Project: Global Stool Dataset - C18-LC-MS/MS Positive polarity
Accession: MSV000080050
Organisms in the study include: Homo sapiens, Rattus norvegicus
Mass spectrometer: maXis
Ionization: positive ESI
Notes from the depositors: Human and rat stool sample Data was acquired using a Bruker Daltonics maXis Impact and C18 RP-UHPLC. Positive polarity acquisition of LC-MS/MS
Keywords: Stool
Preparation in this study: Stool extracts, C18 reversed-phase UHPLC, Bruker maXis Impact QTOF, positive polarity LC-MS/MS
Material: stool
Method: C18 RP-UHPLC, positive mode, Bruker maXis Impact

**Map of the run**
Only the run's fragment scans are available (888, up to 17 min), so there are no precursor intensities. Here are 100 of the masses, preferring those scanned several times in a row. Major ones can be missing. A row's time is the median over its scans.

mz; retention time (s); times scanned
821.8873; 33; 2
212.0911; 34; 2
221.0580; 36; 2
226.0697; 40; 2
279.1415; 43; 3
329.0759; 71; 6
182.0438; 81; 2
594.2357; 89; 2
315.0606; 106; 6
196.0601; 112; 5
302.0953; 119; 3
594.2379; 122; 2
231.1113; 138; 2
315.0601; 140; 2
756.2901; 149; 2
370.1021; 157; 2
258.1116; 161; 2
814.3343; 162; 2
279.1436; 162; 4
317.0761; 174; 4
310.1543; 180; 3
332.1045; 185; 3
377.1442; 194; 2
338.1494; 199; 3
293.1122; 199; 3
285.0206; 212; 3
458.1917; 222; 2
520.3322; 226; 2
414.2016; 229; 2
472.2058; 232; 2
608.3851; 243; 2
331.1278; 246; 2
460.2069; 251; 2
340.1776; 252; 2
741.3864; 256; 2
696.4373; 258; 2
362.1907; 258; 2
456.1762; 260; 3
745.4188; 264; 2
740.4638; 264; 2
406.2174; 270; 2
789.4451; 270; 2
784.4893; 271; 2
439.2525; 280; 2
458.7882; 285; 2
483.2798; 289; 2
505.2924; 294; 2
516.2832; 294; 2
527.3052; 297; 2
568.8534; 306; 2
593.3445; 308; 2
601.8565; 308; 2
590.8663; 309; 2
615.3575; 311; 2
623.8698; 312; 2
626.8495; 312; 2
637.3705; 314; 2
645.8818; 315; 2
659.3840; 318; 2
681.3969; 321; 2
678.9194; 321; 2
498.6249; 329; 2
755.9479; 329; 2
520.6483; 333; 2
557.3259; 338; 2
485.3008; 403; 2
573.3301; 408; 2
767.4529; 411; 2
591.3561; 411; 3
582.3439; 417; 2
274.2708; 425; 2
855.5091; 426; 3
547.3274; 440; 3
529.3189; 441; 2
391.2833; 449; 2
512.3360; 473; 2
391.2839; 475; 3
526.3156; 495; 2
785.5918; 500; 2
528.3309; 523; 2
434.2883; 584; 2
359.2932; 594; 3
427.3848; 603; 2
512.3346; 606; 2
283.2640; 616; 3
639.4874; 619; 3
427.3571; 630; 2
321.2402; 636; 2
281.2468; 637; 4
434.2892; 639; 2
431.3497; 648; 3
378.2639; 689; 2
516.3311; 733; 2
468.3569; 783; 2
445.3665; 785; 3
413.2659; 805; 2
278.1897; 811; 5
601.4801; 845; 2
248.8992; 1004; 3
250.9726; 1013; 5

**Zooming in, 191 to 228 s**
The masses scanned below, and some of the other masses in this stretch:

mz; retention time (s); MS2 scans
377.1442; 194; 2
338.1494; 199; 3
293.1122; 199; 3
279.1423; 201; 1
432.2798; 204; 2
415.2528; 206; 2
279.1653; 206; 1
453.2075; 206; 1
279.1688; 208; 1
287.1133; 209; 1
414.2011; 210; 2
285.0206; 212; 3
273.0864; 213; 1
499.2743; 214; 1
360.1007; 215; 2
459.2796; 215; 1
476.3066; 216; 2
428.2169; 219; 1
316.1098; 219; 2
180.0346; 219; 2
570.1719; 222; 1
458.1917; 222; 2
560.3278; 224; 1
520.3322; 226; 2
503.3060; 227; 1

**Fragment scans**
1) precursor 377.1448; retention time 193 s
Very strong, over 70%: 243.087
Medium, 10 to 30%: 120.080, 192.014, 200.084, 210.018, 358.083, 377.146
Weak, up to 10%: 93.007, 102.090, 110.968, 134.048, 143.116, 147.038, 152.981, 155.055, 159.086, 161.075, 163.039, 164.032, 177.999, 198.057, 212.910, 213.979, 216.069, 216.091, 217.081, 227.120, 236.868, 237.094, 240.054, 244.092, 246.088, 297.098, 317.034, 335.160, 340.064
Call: Tentatively Riboflavin, Cc1cc2nc3c(=O)[nH]c(=O)nc-3n(CC(O)C(O)C(O)CO)c2cc1C (C17H20N4O6, [M+H]+). Class: Pteridines and derivatives.
Annotated peaks:
- m/z 93.007 C4HN2O+
- m/z 102.090 C5H12NO+
- m/z 120.080 C8H10N+
- m/z 143.116 C7H15N2O+
- m/z 147.038 C4H7N2O4+
- m/z 159.086 C5H11N4O2+
- m/z 163.039 C9H7O3+
- m/z 217.081 C8H13N2O5+
- m/z 377.146 C17H21N4O6+ precursor
Candidates for C17H20N4O6 [M+H]+, with the chance of each:
- Riboflavin, Cc1cc2nc3c(=O)[nH]c(=O)nc-3n(CC(O)C(O)C(O)CO)c2cc1C 0.56
- Cc1ccc2c(nc3c(=O)[nH]c(=O)nc-3n2CC(O)C(O)C(O)CO)c1C 0.05
- something else 0.39

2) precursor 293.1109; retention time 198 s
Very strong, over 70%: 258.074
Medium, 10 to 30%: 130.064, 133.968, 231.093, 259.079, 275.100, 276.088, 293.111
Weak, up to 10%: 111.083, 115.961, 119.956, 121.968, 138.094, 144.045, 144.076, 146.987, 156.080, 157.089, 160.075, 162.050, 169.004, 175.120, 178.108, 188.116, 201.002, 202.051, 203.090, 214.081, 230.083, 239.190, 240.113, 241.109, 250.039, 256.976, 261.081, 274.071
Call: C14H17N2O5+; most likely C14H16N2O5 as [M+H]+. No structure assigned. This scan alone may not settle the call.
Annotated peaks:
- m/z 130.064 C9H8N+
- m/z 156.080 C11H10N+
- m/z 160.075 C10H10NO+
- m/z 258.074 C14H12NO4+ (loss of H2O + NH3)
- m/z 275.100 C14H15N2O4+ (loss of H2O)
- m/z 293.111 C14H17N2O5+ precursor

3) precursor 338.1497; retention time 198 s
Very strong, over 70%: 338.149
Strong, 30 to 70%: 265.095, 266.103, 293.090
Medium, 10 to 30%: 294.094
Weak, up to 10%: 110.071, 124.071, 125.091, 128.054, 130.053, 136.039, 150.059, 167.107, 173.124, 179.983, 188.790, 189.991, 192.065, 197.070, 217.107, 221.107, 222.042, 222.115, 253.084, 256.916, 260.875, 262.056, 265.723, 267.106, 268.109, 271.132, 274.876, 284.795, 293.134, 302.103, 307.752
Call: Tentatively Zolpidem carboxylic acid, Cc1ccc2nc(-c3ccc(C(=O)O)cc3)c(CC(=O)N(C)C)n2c1 (C19H19N3O3, [M+H]+). Class: Azoles.
Annotated peaks:
- m/z 110.071 C5H8N3+
- m/z 136.039 C7H6NO2+
- m/z 167.107 C10H15O2+
- m/z 192.065 C10H10NO3+
- m/z 197.070 C12H9N2O+
- m/z 221.107 C15H13N2+
- m/z 253.084 C16H13O3+ (loss of C3H7N3)
- m/z 265.095 C16H13N2O2+ (loss of C3H7NO)
- m/z 271.132 C17H19O3+ (loss of C2HN3)
- m/z 293.090 C17H13N2O3+ (loss of C2H7N)
- m/z 338.149 C19H20N3O3+ precursor
Candidates for C19H19N3O3 [M+H]+, with the chance of each:
- Zolpidem carboxylic acid, Cc1ccc2nc(-c3ccc(C(=O)O)cc3)c(CC(=O)N(C)C)n2c1 0.65
- Cc1ccc(-c2nc3ccc(C(=O)O)cn3c2CC(=O)N(C)C)cc1 0.09
- something else 0.26

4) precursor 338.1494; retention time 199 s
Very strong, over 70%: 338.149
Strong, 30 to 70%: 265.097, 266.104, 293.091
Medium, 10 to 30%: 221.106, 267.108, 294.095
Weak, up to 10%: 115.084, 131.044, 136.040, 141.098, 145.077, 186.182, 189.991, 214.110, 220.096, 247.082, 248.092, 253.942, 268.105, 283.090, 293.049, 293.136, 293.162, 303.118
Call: Tentatively Zolpidem carboxylic acid, Cc1ccc2nc(-c3ccc(C(=O)O)cc3)c(CC(=O)N(C)C)n2c1 (C19H19N3O3, [M+H]+). Class: Azoles.
Annotated peaks:
- m/z 221.106 C15H13N2+
- m/z 265.097 C16H13N2O2+ (loss of C3H7NO)
- m/z 293.091 C17H13N2O3+ (loss of C2H7N)
- m/z 338.149 C19H20N3O3+ precursor
Candidates for C19H19N3O3 [M+H]+, with the chance of each:
- Zolpidem carboxylic acid, Cc1ccc2nc(-c3ccc(C(=O)O)cc3)c(CC(=O)N(C)C)n2c1 0.67
- Cc1ccc(-c2nc3ccc(C(=O)O)cn3c2CC(=O)N(C)C)cc1 0.09
- something else 0.24

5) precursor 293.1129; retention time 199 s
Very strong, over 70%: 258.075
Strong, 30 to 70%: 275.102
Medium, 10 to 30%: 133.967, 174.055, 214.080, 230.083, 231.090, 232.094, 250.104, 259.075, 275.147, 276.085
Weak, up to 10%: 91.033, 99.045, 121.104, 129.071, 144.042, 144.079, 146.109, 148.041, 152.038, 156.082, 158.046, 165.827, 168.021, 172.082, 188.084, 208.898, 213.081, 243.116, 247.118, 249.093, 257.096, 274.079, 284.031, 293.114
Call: C14H17N2O5+; most likely C14H16N2O5 as [M+H]+. No structure assigned.
Annotated peaks:
- m/z 99.045 C5H7O2+
- m/z 144.079 C10H10N+
- m/z 174.055 C10H8NO2+
- m/z 232.094 C13H14NO3+ (loss of CH3NO2)
- m/z 250.104 C13H16NO4+ (loss of HNCO)
- m/z 258.075 C14H12NO4+ (loss of H2O + NH3)
- m/z 275.102 C14H15N2O4+ (loss of H2O)
- m/z 276.085 C14H14NO5+ (loss of NH3)
- m/z 293.114 C14H17N2O5+ precursor

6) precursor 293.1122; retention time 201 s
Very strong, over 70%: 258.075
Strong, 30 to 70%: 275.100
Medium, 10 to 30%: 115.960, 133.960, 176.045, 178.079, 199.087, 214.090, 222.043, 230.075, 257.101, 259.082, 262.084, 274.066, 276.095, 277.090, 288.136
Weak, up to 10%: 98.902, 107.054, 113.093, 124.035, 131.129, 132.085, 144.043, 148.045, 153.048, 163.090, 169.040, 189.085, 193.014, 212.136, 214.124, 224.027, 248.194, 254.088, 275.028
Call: The ion is C14H17N2O5+. This scan alone may not settle the call.
Annotated peaks:
- m/z 144.043 C9H6NO+
- m/z 189.085 C7H13N2O4+
- m/z 193.014 C9H5O5+
- m/z 199.087 C12H11N2O+ (loss of C2H6O4)
- m/z 258.075 C14H12NO4+ (loss of H2O + NH3)
- m/z 275.100 C14H15N2O4+ (loss of H2O)

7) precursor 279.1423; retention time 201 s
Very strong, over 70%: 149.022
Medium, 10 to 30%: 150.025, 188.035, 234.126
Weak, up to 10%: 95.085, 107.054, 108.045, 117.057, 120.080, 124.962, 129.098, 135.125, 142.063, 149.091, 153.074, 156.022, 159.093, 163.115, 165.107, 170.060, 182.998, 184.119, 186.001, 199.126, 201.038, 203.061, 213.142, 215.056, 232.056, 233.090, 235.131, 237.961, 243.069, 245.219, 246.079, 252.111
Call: Small ions: 120.080 C8H10N+, 95.085 C7H11+.

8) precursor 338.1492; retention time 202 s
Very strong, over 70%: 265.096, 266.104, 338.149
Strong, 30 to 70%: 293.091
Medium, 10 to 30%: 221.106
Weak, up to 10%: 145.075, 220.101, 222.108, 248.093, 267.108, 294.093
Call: Neutral formula C19H19N3O3 ([M+H]+); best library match Zolpidem carboxylic acid, SMILES Cc1ccc2nc(-c3ccc(C(=O)O)cc3)c(CC(=O)N(C)C)n2c1. Compound class: Azoles.
Annotated peaks:
- m/z 145.075 C9H9N2+
- m/z 221.106 C15H13N2+
- m/z 265.096 C16H13N2O2+ from *Cc1c(-c2ccc(C(=O)O)cc2)nc2ccc(C)cn12
- m/z 293.091 C17H13N2O3+ (loss of C2H7N)
- m/z 338.149 C19H20N3O3+ precursor

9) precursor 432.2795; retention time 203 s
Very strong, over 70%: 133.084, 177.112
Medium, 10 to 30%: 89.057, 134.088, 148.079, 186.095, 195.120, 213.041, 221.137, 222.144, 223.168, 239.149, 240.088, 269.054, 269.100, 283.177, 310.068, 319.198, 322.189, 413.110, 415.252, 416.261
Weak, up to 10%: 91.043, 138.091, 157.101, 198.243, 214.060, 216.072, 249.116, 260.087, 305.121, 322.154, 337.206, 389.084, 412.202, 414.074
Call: Tentatively Nonaethylene glycol, OCCOCCOCCOCCOCCOCCOCCOCCOCCO (C18H38O10, [M+NH4]+). Class: Organooxygen compounds. This scan alone may not settle the call.
Annotated peaks:
- m/z 133.084 C6H13O3+
- m/z 157.101 C12H13+
- m/z 195.120 C8H19O5+
- m/z 216.072 C5H14NO8+
- m/z 221.137 C10H21O5+
- m/z 223.168 C14H23O2+
- m/z 239.149 C10H23O6+
- m/z 415.252 C18H39O10+ (loss of NH3)
Candidates for C18H38O10 [M+NH4]+, with the chance of each:
- Nonaethylene glycol, OCCOCCOCCOCCOCCOCCOCCOCCOCCO 0.62
- something else 0.38

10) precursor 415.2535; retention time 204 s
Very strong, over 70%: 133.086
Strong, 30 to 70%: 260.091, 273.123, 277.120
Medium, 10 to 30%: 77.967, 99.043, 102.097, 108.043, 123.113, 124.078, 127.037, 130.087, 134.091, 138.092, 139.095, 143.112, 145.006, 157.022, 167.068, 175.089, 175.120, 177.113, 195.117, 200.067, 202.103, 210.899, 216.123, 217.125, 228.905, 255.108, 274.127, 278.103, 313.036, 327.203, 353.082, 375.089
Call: Elutes with scan 9, and the two masses fit one molecule, C18H38O10, as [M+NH4]+ there and [M+H]+ here. The ion is then C18H39O10+.

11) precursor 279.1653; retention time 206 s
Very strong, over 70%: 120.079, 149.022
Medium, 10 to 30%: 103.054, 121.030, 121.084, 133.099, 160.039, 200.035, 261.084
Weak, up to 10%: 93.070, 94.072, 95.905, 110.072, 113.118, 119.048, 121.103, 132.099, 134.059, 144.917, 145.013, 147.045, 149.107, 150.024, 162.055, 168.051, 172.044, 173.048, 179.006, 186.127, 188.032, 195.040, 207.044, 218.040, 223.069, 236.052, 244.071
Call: Unknown.

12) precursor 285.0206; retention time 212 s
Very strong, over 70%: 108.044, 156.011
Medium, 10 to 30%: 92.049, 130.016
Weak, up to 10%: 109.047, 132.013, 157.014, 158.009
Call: C10H9ClN4O2S, seen as [M+H]+. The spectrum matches Sulfachloropyridazine, c1cc(NS(=O)(=O)c2ccc(N)cc2)nnc1Cl (MSI level 2). Class: Benzenoids > Benzene and substituted derivatives.
Annotated peaks:
- m/z 92.049 C6H6N+ from *c1ccc(N)cc1
- m/z 108.044 C6H6NO+
- m/z 130.016 C4H5ClN3+ from *Nc1ccc(Cl)nn1
- m/z 156.011 C6H6NO2S+ from *S(=O)(=O)c1ccc(N)cc1

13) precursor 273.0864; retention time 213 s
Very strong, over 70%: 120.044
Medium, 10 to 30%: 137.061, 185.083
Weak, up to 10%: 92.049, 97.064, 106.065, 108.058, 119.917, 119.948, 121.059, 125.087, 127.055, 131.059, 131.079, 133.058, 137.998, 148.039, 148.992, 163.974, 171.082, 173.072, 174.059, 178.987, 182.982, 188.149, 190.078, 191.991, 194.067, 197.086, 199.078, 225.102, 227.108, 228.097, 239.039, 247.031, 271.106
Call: Small ions: 131.079 C5H11N2O2+, 106.065 C7H8N+, 92.049 C6H6N+.

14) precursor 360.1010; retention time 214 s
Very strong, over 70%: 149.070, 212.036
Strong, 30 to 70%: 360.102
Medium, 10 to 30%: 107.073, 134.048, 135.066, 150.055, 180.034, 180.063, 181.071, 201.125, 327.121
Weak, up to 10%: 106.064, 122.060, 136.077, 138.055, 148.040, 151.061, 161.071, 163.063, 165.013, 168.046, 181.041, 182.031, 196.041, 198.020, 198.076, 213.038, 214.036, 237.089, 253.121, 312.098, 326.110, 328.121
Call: C17H17N3O4S, [M+H]+: Omeprazole sulfide 5-carboxylic acid or an isomer (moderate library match). COc1ccc2nc(SCc3ncc(C(=O)O)c(OC)c3C)[nH]c2c1.
Annotated peaks:
- m/z 106.064 C7H8N+
- m/z 122.060 C7H8NO+
- m/z 135.066 C5H11O4+
- m/z 149.070 C8H9N2O+
- m/z 150.055 C8H8NO2+
- m/z 161.071 C9H9N2O+
- m/z 168.046 C8H10NOS+
- m/z 212.036 C9H10NO3S+
- m/z 326.110 C17H16N3O4+ (loss of H2S)
- m/z 360.102 C17H18N3O4S+ precursor

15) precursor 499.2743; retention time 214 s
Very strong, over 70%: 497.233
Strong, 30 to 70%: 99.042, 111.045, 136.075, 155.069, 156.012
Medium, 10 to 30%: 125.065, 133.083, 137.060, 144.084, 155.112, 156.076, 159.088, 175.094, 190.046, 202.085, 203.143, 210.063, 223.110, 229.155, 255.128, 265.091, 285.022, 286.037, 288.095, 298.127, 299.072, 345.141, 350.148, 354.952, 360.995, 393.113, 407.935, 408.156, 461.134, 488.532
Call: Ion formula probably C22H43O12+. This ion alone may not settle the call. Some main peaks are unassigned, so the spectrum may be mixed.

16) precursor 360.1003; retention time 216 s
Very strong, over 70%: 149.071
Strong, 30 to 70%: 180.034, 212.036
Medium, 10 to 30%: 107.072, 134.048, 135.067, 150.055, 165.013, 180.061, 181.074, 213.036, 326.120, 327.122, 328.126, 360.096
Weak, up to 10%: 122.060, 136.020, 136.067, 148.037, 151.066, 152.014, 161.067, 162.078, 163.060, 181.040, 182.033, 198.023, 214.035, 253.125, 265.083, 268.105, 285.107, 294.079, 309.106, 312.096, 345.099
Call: C17H17N3O4S, [M+H]+: Omeprazole sulfide 5-carboxylic acid or an isomer (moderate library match). COc1ccc2nc(SCc3ncc(C(=O)O)c(OC)c3C)[nH]c2c1.
Annotated peaks:
- m/z 122.060 C7H8NO+
- m/z 149.071 C8H9N2O+
- m/z 150.055 C8H8NO2+
- m/z 181.074 C12H9N2+
- m/z 212.036 C9H10NO3S+
- m/z 268.105 C15H14N3O2+ (loss of C2H4O2S)
- m/z 312.096 C16H14N3O4+ (loss of CH4S)
- m/z 360.096 C17H18N3O4S+ precursor

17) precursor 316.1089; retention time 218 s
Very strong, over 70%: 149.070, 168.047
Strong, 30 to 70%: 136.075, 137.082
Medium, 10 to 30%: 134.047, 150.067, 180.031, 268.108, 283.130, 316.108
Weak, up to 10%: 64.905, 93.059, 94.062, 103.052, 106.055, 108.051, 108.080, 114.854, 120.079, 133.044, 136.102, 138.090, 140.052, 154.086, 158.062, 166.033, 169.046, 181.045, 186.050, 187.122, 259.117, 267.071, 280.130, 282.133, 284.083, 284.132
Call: [M+H]+ of C16H17N3O2S. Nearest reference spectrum Omeprazole 4-desmethylthioether, COc1ccc2[nH]c(SCc3[nH]cc(C)c(=O)c3C)nc2c1; the fit is partial, so an isomer is as likely.
Annotated peaks:
- m/z 108.080 C7H10N+
- m/z 136.075 C8H10NO+
- m/z 140.052 C7H10NS+
- m/z 149.070 C8H9N2O+
- m/z 168.047 C8H10NOS+
- m/z 268.108 C15H14N3O2+ (loss of CH4S)
- m/z 284.083 C15H14N3OS+ (loss of CH4O)
- m/z 316.108 C16H18N3O2S+ precursor

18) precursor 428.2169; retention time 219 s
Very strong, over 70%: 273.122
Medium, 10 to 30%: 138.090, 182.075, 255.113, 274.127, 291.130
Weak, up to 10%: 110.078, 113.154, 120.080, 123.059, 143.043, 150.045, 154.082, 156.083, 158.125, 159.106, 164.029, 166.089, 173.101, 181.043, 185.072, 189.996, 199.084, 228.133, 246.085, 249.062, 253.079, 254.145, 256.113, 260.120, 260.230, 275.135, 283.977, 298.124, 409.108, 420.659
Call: Ion formula probably C23H30N3O5+.
Annotated peaks:
- m/z 120.080 C8H10N+
- m/z 138.090 C8H12NO+
- m/z 154.082 C3H12N3O4+
- m/z 164.029 C3H6N3O5+
- m/z 182.075 C4H12N3O5+
- m/z 228.133 C10H18N3O3+
- m/z 246.085 C12H12N3O3+
- m/z 253.079 C11H13N2O5+
- m/z 255.113 C15H15N2O2+
- m/z 273.122 C15H17N2O3+
- m/z 275.135 C15H19N2O3+

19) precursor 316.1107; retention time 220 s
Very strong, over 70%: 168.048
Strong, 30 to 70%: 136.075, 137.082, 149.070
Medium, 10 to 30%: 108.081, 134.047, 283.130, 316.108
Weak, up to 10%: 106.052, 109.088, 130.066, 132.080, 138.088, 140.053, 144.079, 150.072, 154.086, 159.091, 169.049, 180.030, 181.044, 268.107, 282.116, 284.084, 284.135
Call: Level 2: Omeprazole 4-desmethylthioether | C16H17N3O2S | [M+H]+ | COc1ccc2[nH]c(SCc3[nH]cc(C)c(=O)c3C)nc2c1 Isomers are not excluded.
Annotated peaks:
- m/z 108.081 C7H10N+
- m/z 136.075 C8H10NO+ from *Cc1[nH]cc(C)c(=O)c1C
- m/z 140.053 C7H10NS+
- m/z 149.070 C8H9N2O+ from *c1nc2cc(OC)ccc2[nH]1
- m/z 168.048 C8H10NOS+ from *SCc1[nH]cc(C)c(=O)c1C
- m/z 268.107 C15H14N3O2+ (loss of CH4S)
- m/z 284.084 C15H14N3OS+ (loss of CH4O)
- m/z 316.108 C16H18N3O2S+ precursor

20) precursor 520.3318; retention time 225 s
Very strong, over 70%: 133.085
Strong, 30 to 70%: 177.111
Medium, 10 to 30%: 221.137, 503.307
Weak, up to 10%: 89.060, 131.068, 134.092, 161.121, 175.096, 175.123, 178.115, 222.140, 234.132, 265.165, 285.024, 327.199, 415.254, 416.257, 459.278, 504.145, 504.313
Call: Likely undecaethylene glycol, OCCOCCOCCOCCOCCOCCOCCOCCOCCOCCOCCO (C22H46O12, [M+NH4]+). This scan alone may not settle the call.
Annotated peaks:
- m/z 133.085 C6H13O3+ from *CCOCCOCCO
- m/z 175.096 C8H15O4+
- m/z 221.137 C10H21O5+ from *CCOCCOCCOCCOCCO
- m/z 327.199 C14H31O8+ from *OCCOCCOCCOCCOCCOCCOCCO
- m/z 503.307 C22H47O12+ (loss of NH3)
Candidates for C22H46O12 [M+NH4]+, with the chance of each:
- undecaethylene glycol, OCCOCCOCCOCCOCCOCCOCCOCCOCCOCCOCCO 0.79
- CCOC(O)COCCOCCOCCOCCOCCOCCOCCOCCOCCO 0.03
- something else 0.18

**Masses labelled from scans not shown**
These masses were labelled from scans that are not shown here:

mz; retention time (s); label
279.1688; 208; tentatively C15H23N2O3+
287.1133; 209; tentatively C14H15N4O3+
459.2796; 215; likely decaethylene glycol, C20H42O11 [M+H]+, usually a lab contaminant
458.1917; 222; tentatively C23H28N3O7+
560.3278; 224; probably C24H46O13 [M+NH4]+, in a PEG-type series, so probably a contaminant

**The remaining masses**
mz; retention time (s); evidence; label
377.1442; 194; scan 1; tentatively Riboflavin, C17H20N4O6 [M+H]+
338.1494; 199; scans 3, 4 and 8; putatively Zolpidem carboxylic acid, C19H19N3O3 [M+H]+
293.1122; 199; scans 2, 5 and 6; probably C14H16N2O5 [M+H]+
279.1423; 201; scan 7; unknown
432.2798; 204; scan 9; tentatively Nonaethylene glycol, C18H38O10 [M+NH4]+, usually a lab contaminant
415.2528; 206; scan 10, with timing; probably [M+H]+ of the molecule that gives 432.2798 (tentatively Nonaethylene glycol), usually a lab contaminant
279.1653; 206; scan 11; unknown
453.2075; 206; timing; probably [M+K]+ of the molecule that gives 432.2798 (tentatively Nonaethylene glycol), usually a lab contaminant
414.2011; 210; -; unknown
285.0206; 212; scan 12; putatively Sulfachloropyridazine, C10H9ClN4O2S [M+H]+, often an added standard
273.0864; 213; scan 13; unknown
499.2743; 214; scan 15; tentatively C22H43O12+ (the spectrum may be mixed)
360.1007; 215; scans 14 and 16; tentatively Omeprazole sulfide 5-carboxylic acid or an isomer, C17H17N3O4S [M+H]+
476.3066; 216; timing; probably [M+NH4]+ of the molecule that gives 459.2796 (likely decaethylene glycol), usually a lab contaminant
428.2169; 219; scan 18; tentatively C23H30N3O5+
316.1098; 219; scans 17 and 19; putatively Omeprazole 4-desmethylthioether, C16H17N3O2S [M+H]+
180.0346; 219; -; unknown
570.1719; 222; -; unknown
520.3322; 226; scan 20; likely undecaethylene glycol, C22H46O12 [M+NH4]+, usually a lab contaminant
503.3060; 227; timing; probably [M+H]+ of the molecule that gives 520.3322 (likely undecaethylene glycol), usually a lab contaminant

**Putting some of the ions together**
- At 204 s, 3 masses probably come from one molecule, tentatively Nonaethylene glycol (C18H38O10), usually a lab contaminant: 432.2798 [M+NH4]+, 415.2528 [M+H]+ and 453.2075 [M+K]+.
- At 215 s, 2 masses probably come from one molecule, likely decaethylene glycol (C20H42O11), usually a lab contaminant: 459.2796 [M+H]+ and 476.3066 [M+NH4]+.
- At 226 s, 2 masses probably come from one molecule, likely undecaethylene glycol (C22H46O12), usually a lab contaminant: 520.3322 [M+NH4]+ and 503.3060 [M+H]+.